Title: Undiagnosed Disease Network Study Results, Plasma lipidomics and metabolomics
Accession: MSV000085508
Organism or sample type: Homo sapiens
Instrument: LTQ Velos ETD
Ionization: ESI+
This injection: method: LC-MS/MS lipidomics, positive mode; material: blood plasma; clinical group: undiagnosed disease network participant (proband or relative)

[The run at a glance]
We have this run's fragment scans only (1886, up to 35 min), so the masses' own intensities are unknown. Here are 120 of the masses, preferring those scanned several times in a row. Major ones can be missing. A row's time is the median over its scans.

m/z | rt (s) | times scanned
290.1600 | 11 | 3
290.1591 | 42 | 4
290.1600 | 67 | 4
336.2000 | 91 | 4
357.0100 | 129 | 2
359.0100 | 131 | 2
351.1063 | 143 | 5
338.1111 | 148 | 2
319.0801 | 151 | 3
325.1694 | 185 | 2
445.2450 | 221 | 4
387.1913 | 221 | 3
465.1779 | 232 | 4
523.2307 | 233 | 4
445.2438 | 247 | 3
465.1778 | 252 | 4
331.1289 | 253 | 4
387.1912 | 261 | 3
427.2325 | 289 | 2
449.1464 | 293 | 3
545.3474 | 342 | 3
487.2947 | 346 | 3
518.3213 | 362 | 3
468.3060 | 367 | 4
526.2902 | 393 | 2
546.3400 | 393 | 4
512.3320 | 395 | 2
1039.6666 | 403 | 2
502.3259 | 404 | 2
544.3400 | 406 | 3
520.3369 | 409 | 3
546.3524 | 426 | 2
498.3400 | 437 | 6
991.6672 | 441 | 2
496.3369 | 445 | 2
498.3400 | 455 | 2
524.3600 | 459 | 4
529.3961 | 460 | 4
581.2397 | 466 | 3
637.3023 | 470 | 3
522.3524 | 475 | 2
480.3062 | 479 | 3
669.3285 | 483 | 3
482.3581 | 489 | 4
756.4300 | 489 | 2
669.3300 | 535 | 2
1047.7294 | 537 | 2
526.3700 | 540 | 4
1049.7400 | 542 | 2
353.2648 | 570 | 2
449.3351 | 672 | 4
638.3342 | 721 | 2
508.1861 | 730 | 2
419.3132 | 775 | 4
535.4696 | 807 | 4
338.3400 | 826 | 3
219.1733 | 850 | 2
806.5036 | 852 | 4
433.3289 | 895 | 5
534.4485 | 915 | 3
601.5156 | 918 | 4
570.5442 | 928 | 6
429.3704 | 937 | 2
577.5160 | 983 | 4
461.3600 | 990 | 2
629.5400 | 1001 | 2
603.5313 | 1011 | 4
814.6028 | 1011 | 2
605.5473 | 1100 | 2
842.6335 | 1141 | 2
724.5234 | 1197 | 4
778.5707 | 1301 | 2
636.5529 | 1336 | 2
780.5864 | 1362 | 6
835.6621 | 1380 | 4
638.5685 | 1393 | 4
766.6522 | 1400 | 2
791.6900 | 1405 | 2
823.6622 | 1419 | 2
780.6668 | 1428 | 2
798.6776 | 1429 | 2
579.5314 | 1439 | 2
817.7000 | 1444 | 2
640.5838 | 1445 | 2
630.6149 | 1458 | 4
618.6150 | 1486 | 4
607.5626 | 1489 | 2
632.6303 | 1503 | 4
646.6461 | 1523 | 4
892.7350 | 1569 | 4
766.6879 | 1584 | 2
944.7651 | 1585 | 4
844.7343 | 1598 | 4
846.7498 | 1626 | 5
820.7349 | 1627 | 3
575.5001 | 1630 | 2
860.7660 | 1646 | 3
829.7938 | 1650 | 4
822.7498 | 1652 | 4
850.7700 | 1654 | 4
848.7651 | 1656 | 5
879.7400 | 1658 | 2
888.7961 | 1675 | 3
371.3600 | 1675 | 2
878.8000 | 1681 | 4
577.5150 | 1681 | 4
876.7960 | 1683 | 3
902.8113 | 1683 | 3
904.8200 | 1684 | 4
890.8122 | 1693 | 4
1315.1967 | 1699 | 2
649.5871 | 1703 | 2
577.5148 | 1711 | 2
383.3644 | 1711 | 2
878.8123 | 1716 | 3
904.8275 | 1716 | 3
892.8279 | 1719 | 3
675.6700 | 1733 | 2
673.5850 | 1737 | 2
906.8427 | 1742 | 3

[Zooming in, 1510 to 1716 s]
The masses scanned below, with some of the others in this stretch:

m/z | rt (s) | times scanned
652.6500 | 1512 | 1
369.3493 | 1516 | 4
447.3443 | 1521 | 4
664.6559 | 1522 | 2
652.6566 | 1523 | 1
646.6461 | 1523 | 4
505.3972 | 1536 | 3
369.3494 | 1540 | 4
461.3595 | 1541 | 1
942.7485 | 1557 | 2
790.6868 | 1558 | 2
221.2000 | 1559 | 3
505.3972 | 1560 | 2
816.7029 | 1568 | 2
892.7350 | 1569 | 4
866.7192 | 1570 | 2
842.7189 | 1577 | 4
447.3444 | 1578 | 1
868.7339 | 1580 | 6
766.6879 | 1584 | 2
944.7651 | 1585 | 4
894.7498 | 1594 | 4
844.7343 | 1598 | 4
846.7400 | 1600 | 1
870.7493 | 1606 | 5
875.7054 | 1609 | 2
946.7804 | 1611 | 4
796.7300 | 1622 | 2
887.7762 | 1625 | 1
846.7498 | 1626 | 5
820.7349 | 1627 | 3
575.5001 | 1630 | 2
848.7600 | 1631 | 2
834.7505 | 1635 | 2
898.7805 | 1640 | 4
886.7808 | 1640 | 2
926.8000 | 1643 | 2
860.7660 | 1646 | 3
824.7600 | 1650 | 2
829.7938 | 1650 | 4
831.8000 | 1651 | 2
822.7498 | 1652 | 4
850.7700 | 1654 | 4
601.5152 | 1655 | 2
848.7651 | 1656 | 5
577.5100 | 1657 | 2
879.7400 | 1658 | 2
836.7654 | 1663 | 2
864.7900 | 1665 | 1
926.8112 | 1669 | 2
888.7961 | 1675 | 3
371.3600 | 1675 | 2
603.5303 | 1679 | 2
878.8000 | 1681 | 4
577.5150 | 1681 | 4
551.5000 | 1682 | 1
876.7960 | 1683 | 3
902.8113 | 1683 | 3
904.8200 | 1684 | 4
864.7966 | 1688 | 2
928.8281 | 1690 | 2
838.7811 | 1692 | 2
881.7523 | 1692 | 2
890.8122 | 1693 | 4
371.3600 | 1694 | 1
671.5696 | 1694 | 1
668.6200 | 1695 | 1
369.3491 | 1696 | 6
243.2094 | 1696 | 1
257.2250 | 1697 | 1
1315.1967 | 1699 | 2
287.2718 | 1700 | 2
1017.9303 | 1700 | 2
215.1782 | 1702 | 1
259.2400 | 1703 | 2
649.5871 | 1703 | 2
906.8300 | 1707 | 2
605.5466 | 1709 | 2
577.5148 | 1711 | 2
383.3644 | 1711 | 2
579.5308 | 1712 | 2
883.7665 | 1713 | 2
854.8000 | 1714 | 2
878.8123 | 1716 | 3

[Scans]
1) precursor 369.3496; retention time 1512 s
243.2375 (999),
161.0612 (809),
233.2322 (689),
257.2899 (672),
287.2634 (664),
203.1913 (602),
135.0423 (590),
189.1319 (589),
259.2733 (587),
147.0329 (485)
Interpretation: Best ion formula, uncertain: C27H45+. This scan alone may not settle the call. Some main peaks are unassigned, so the spectrum may be mixed.

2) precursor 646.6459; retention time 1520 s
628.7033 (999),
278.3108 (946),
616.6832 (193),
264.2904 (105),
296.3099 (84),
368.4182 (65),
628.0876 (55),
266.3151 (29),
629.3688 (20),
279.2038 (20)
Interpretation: The ion is C43H84NO2+. This scan alone may not settle the call. Some main peaks are unassigned, so the spectrum may be mixed.

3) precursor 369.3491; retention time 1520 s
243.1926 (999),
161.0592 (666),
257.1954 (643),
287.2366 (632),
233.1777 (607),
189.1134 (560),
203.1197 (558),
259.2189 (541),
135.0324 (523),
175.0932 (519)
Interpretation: The ion is C27H45+. This scan alone may not settle the call. Some main peaks are unassigned, so the spectrum may be mixed.

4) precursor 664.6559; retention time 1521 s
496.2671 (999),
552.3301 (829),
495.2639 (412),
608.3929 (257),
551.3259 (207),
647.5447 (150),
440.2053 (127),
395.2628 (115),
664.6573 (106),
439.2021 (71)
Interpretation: Best ion formula, uncertain: C43H86NO3+. Some main peaks are unassigned, so the spectrum may be mixed.

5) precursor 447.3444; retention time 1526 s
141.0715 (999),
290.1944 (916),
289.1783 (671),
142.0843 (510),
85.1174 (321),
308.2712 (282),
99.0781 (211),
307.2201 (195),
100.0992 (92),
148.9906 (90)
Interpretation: C28H47O4+; most likely C28H46O4 as [M+H]+. No structure assigned. Some main peaks are unassigned, so the spectrum may be mixed.

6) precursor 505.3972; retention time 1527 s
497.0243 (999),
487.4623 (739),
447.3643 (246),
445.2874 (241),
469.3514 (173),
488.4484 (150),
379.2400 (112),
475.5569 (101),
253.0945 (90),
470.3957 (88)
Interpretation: The ion is C30H53N2O4+. This scan alone may not settle the call. Some main peaks are unassigned, so the spectrum may be mixed.

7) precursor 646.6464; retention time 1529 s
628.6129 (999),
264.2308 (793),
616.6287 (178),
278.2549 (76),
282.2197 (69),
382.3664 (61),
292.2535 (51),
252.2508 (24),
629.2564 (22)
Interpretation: Probably Cer 43:1;O2, C43H85NO3, as [M+H-H2O]+. This scan alone may not settle the call. (p = 0.85).
Peak formulas, by exact mass:
  628.6129: C43H80O2+•
  382.3664: C24H48NO2+
  264.2308: C17H30NO+

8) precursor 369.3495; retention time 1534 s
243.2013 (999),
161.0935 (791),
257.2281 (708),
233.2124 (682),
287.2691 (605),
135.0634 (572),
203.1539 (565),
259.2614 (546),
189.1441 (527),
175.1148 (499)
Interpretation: The ion is C27H45+. This scan alone may not settle the call. Some main peaks are unassigned, so the spectrum may be mixed.

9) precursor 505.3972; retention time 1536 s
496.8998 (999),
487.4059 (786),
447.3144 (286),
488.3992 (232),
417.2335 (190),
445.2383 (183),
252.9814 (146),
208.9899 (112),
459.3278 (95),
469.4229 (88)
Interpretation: The ion is C30H53N2O4+. This scan alone may not settle the call.

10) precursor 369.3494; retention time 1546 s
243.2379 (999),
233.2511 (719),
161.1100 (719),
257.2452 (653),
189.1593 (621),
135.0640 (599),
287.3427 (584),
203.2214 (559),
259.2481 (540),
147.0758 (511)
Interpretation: The ion is C27H45+. This scan alone may not settle the call. Some main peaks are unassigned, so the spectrum may be mixed.

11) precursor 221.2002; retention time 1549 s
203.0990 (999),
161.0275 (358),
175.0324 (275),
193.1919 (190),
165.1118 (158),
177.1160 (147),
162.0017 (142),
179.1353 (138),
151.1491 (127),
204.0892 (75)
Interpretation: Not annotated.

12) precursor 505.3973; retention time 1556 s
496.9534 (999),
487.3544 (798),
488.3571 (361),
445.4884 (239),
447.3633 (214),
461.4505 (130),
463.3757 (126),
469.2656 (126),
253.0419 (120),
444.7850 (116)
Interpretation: Reads as siloxane background ion. This scan alone may not settle the call. (p = 0.93)

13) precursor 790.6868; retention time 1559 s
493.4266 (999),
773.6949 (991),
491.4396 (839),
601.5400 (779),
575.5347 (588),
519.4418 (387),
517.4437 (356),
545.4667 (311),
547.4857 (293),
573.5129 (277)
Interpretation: Best ion formula, uncertain: C49H92NO6+.

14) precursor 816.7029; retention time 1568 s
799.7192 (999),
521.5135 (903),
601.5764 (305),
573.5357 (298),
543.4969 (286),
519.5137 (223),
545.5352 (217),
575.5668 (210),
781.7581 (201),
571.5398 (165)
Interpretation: Best ion formula, uncertain: C51H94NO6+.

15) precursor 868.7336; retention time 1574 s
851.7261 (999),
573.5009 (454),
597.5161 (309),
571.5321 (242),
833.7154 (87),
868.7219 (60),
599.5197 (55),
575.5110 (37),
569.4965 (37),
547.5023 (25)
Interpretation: Best ion formula, uncertain: C55H98NO6+.

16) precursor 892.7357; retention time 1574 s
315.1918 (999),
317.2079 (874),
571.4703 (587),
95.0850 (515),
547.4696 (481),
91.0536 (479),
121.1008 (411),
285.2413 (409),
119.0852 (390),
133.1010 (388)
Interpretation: The ion is C57H98NO6+. (p = 0.93). Likely class: Glycerolipids.
Peak formulas, by exact mass:
  571.4703: C37H63O4+
  547.4696: C35H63O4+
  285.2413: C17H33O3+
  133.1010: C10H13+
  121.1008: C9H13+
  119.0852: C9H11+
  95.0850: C7H11+
  91.0536: C7H7+

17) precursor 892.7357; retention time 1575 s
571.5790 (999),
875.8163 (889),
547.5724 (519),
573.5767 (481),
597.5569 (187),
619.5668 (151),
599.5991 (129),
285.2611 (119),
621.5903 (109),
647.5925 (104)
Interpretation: Best ion formula, uncertain: C57H98NO6+. This scan alone may not settle the call.

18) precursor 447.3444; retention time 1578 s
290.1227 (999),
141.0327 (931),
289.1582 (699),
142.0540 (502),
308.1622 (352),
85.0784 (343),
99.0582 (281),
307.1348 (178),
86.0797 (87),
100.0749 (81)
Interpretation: Best ion formula, uncertain: C28H47O4+. This scan alone may not settle the call. Some main peaks are unassigned, so the spectrum may be mixed.

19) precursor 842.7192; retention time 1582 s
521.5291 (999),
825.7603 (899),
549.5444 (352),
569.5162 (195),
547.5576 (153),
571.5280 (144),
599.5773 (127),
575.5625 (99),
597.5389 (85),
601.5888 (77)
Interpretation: Best ion formula, uncertain: C53H96NO6+.

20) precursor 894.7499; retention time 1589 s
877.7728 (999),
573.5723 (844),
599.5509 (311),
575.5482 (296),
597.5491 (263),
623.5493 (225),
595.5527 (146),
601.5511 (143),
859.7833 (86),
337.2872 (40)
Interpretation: Best ion formula, uncertain: C57H100NO6+.

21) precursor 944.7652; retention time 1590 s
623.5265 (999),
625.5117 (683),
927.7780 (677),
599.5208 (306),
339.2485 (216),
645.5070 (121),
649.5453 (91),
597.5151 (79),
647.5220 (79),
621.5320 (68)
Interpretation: Best ion formula, uncertain: C61H102NO6+.

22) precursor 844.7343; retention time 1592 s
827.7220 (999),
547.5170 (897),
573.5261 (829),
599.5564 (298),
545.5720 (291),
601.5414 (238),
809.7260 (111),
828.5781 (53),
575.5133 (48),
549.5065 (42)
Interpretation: The ion is C53H98NO6+. This scan alone may not settle the call.

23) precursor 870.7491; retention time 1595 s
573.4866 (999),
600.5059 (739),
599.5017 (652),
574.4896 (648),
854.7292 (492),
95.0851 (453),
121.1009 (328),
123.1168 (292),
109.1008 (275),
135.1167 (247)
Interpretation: triacylglycerol; TG 52:5; C55H96O6; [M+NH4]+.
Peak formulas, by exact mass:
  599.5017: C39H67O4+
  573.4866: C37H65O4+
  135.1167: C10H15+
  123.1168: C9H15+
  121.1009: C9H13+
  109.1008: C8H13+
  95.0851: C7H11+

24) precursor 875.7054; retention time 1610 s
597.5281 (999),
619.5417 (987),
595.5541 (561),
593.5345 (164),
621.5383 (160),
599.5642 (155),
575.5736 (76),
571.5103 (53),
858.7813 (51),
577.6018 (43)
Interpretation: This mass peaks at the same time as that of scan 23, and together they fit one molecule, C55H96O6, as [M+NH4]+ there and [M+Na]+ here. The ion is then C55H96NaO6+.

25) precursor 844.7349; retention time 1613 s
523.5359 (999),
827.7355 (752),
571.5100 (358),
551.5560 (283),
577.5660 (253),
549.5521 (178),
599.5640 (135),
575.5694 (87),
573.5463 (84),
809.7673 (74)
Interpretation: Best ion formula, uncertain: C53H98NO6+.

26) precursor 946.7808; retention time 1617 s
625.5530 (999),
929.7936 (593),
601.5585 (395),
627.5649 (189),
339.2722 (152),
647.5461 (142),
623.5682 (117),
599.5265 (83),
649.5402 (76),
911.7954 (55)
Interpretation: Best ion formula, uncertain: C61H104NO6+.

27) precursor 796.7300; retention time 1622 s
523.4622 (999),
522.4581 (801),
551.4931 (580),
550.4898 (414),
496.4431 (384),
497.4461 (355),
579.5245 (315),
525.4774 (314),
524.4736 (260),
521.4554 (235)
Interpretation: Unassigned.

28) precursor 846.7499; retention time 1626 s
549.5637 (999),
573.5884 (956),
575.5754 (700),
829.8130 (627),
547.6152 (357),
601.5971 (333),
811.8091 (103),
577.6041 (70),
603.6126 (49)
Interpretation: Best ion formula, uncertain: C53H100NO6+. This scan alone may not settle the call.

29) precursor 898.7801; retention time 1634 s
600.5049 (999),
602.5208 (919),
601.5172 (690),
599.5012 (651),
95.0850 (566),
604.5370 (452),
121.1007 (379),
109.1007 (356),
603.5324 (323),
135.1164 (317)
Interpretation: [M+NH4]+ of TG 54:5, C57H100O6 (rule-based lipid annotation).
Peak formulas, by exact mass:
  603.5324: C39H71O4+
  601.5172: C39H69O4+
  599.5012: C39H67O4+
  135.1164: C10H15+
  121.1007: C9H13+
  109.1007: C8H13+
  95.0850: C7H11+

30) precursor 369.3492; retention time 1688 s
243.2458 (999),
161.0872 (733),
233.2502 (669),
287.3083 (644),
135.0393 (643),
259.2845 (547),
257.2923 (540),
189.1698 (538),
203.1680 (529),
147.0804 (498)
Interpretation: The ion is C27H45+. This scan alone may not settle the call. Some main peaks are unassigned, so the spectrum may be mixed.

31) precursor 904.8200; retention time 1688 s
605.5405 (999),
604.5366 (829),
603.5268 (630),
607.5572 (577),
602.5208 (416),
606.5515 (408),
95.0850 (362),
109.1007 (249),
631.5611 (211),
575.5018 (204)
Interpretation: Best ion formula, uncertain: C57H108NO6+. What was isolated is the M+2 isotope of that ion.

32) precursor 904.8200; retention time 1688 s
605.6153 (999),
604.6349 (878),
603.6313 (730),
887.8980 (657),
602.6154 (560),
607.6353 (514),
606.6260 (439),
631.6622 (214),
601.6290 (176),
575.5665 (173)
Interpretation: Best ion formula, uncertain: C57H108NO6+. What was isolated is the M+2 isotope of that ion.

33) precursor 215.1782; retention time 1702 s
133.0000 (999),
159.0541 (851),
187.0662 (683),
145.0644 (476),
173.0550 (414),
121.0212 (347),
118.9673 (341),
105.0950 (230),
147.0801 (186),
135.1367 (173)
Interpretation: Unassigned.

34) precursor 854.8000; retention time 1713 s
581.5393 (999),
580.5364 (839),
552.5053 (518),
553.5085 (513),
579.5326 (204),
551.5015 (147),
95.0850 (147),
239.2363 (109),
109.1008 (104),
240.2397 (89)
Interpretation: By mass alone: 109.1008 C8H13+, 95.0850 C7H11+.

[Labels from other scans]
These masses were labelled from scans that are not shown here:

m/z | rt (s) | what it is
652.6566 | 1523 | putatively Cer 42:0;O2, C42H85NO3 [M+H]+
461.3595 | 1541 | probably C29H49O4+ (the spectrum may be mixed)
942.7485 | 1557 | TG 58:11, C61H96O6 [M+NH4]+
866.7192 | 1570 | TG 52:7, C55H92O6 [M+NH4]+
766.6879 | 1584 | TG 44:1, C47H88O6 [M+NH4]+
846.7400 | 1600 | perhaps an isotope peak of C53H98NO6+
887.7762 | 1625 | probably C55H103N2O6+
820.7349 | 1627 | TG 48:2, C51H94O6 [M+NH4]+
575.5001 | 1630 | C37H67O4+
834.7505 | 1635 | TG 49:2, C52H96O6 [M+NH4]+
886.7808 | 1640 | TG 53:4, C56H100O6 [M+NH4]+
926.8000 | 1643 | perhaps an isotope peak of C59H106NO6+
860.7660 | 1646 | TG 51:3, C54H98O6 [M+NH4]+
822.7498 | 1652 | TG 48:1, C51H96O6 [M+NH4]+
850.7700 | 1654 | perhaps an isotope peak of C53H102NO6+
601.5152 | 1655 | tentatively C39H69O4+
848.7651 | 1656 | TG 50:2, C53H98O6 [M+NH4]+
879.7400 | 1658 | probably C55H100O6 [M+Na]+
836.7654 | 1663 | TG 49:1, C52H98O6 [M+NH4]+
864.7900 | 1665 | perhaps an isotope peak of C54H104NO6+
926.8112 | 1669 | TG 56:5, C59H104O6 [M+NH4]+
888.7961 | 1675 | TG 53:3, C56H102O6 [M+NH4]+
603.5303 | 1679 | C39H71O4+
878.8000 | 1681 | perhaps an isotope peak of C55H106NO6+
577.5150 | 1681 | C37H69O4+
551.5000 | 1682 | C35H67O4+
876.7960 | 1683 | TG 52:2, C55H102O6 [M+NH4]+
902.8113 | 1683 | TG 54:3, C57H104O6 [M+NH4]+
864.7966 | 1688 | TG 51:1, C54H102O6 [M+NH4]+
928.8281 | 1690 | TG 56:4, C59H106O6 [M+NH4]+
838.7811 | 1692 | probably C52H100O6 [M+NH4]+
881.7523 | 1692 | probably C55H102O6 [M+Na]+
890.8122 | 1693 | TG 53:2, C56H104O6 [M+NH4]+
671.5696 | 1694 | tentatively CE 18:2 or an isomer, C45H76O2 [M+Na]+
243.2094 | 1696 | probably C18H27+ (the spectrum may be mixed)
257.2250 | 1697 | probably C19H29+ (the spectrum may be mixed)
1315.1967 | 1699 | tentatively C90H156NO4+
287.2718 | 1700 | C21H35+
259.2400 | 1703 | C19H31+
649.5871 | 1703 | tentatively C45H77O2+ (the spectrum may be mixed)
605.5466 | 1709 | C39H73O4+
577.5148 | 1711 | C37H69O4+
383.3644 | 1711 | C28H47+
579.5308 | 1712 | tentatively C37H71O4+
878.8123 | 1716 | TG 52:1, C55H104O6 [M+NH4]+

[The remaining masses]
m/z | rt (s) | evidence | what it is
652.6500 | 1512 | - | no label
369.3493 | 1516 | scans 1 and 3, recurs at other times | tentatively C27H45+ (the spectrum may be mixed) (perhaps background, or a peak's tail)
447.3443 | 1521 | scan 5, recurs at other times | probably C28H46O4 [M+H]+ (the spectrum may be mixed) (perhaps background, or a peak's tail)
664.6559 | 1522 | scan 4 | tentatively C43H86NO3+ (the spectrum may be mixed)
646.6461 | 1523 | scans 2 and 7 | likely Cer 43:1;O2, C43H85NO3 [M+H-H2O]+
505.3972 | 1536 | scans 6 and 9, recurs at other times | probably C30H53N2O4+ (the spectrum may be mixed) (perhaps background, or a peak's tail)
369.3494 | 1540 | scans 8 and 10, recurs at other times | probably C27H45+ (the spectrum may be mixed) (perhaps background, or a peak's tail)
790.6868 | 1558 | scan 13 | tentatively C49H92NO6+
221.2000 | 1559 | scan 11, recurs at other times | no label (perhaps background, or a peak's tail)
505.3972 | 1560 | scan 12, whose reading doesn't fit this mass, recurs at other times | no label (perhaps background, or a peak's tail)
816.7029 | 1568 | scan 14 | tentatively C51H94NO6+
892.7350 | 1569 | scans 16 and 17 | C57H98NO6+
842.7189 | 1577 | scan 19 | tentatively C53H96NO6+
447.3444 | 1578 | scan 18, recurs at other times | tentatively C28H47O4+ (the spectrum may be mixed) (perhaps background, or a peak's tail)
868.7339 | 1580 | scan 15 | tentatively C55H98NO6+
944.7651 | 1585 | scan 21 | tentatively C61H102NO6+
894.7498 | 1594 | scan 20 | tentatively C57H100NO6+
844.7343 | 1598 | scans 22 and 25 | probably C53H98NO6+
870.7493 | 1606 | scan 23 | TG 52:5, C55H96O6 [M+NH4]+
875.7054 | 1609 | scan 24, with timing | probably [M+Na]+ of the molecule that gives 870.7493 (TG 52:5)
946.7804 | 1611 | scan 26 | tentatively C61H104NO6+
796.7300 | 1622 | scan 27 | no label
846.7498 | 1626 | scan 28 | tentatively C53H100NO6+
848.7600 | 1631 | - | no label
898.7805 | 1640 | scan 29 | TG 54:5, C57H100O6 [M+NH4]+
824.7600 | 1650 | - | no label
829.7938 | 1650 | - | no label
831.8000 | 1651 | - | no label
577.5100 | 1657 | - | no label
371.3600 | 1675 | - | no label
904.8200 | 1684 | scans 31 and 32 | perhaps an isotope peak of C57H108NO6+
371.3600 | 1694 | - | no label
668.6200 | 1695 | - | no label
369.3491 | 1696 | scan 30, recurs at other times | probably C27H45+ (the spectrum may be mixed) (perhaps background, or a peak's tail)
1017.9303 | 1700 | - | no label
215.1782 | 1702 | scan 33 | no label
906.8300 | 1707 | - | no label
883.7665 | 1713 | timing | probably [M+Na]+ of the molecule that gives 878.8123 (TG 52:1)
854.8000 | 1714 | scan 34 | no label

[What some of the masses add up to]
- At 1606 s, 2 masses probably come from one molecule, TG 52:5 (C55H96O6): 870.7493 [M+NH4]+ and 875.7054 [M+Na]+.
- At 1716 s, 2 masses probably come from one molecule, TG 52:1 (C55H104O6): 878.8123 [M+NH4]+ and 883.7665 [M+Na]+.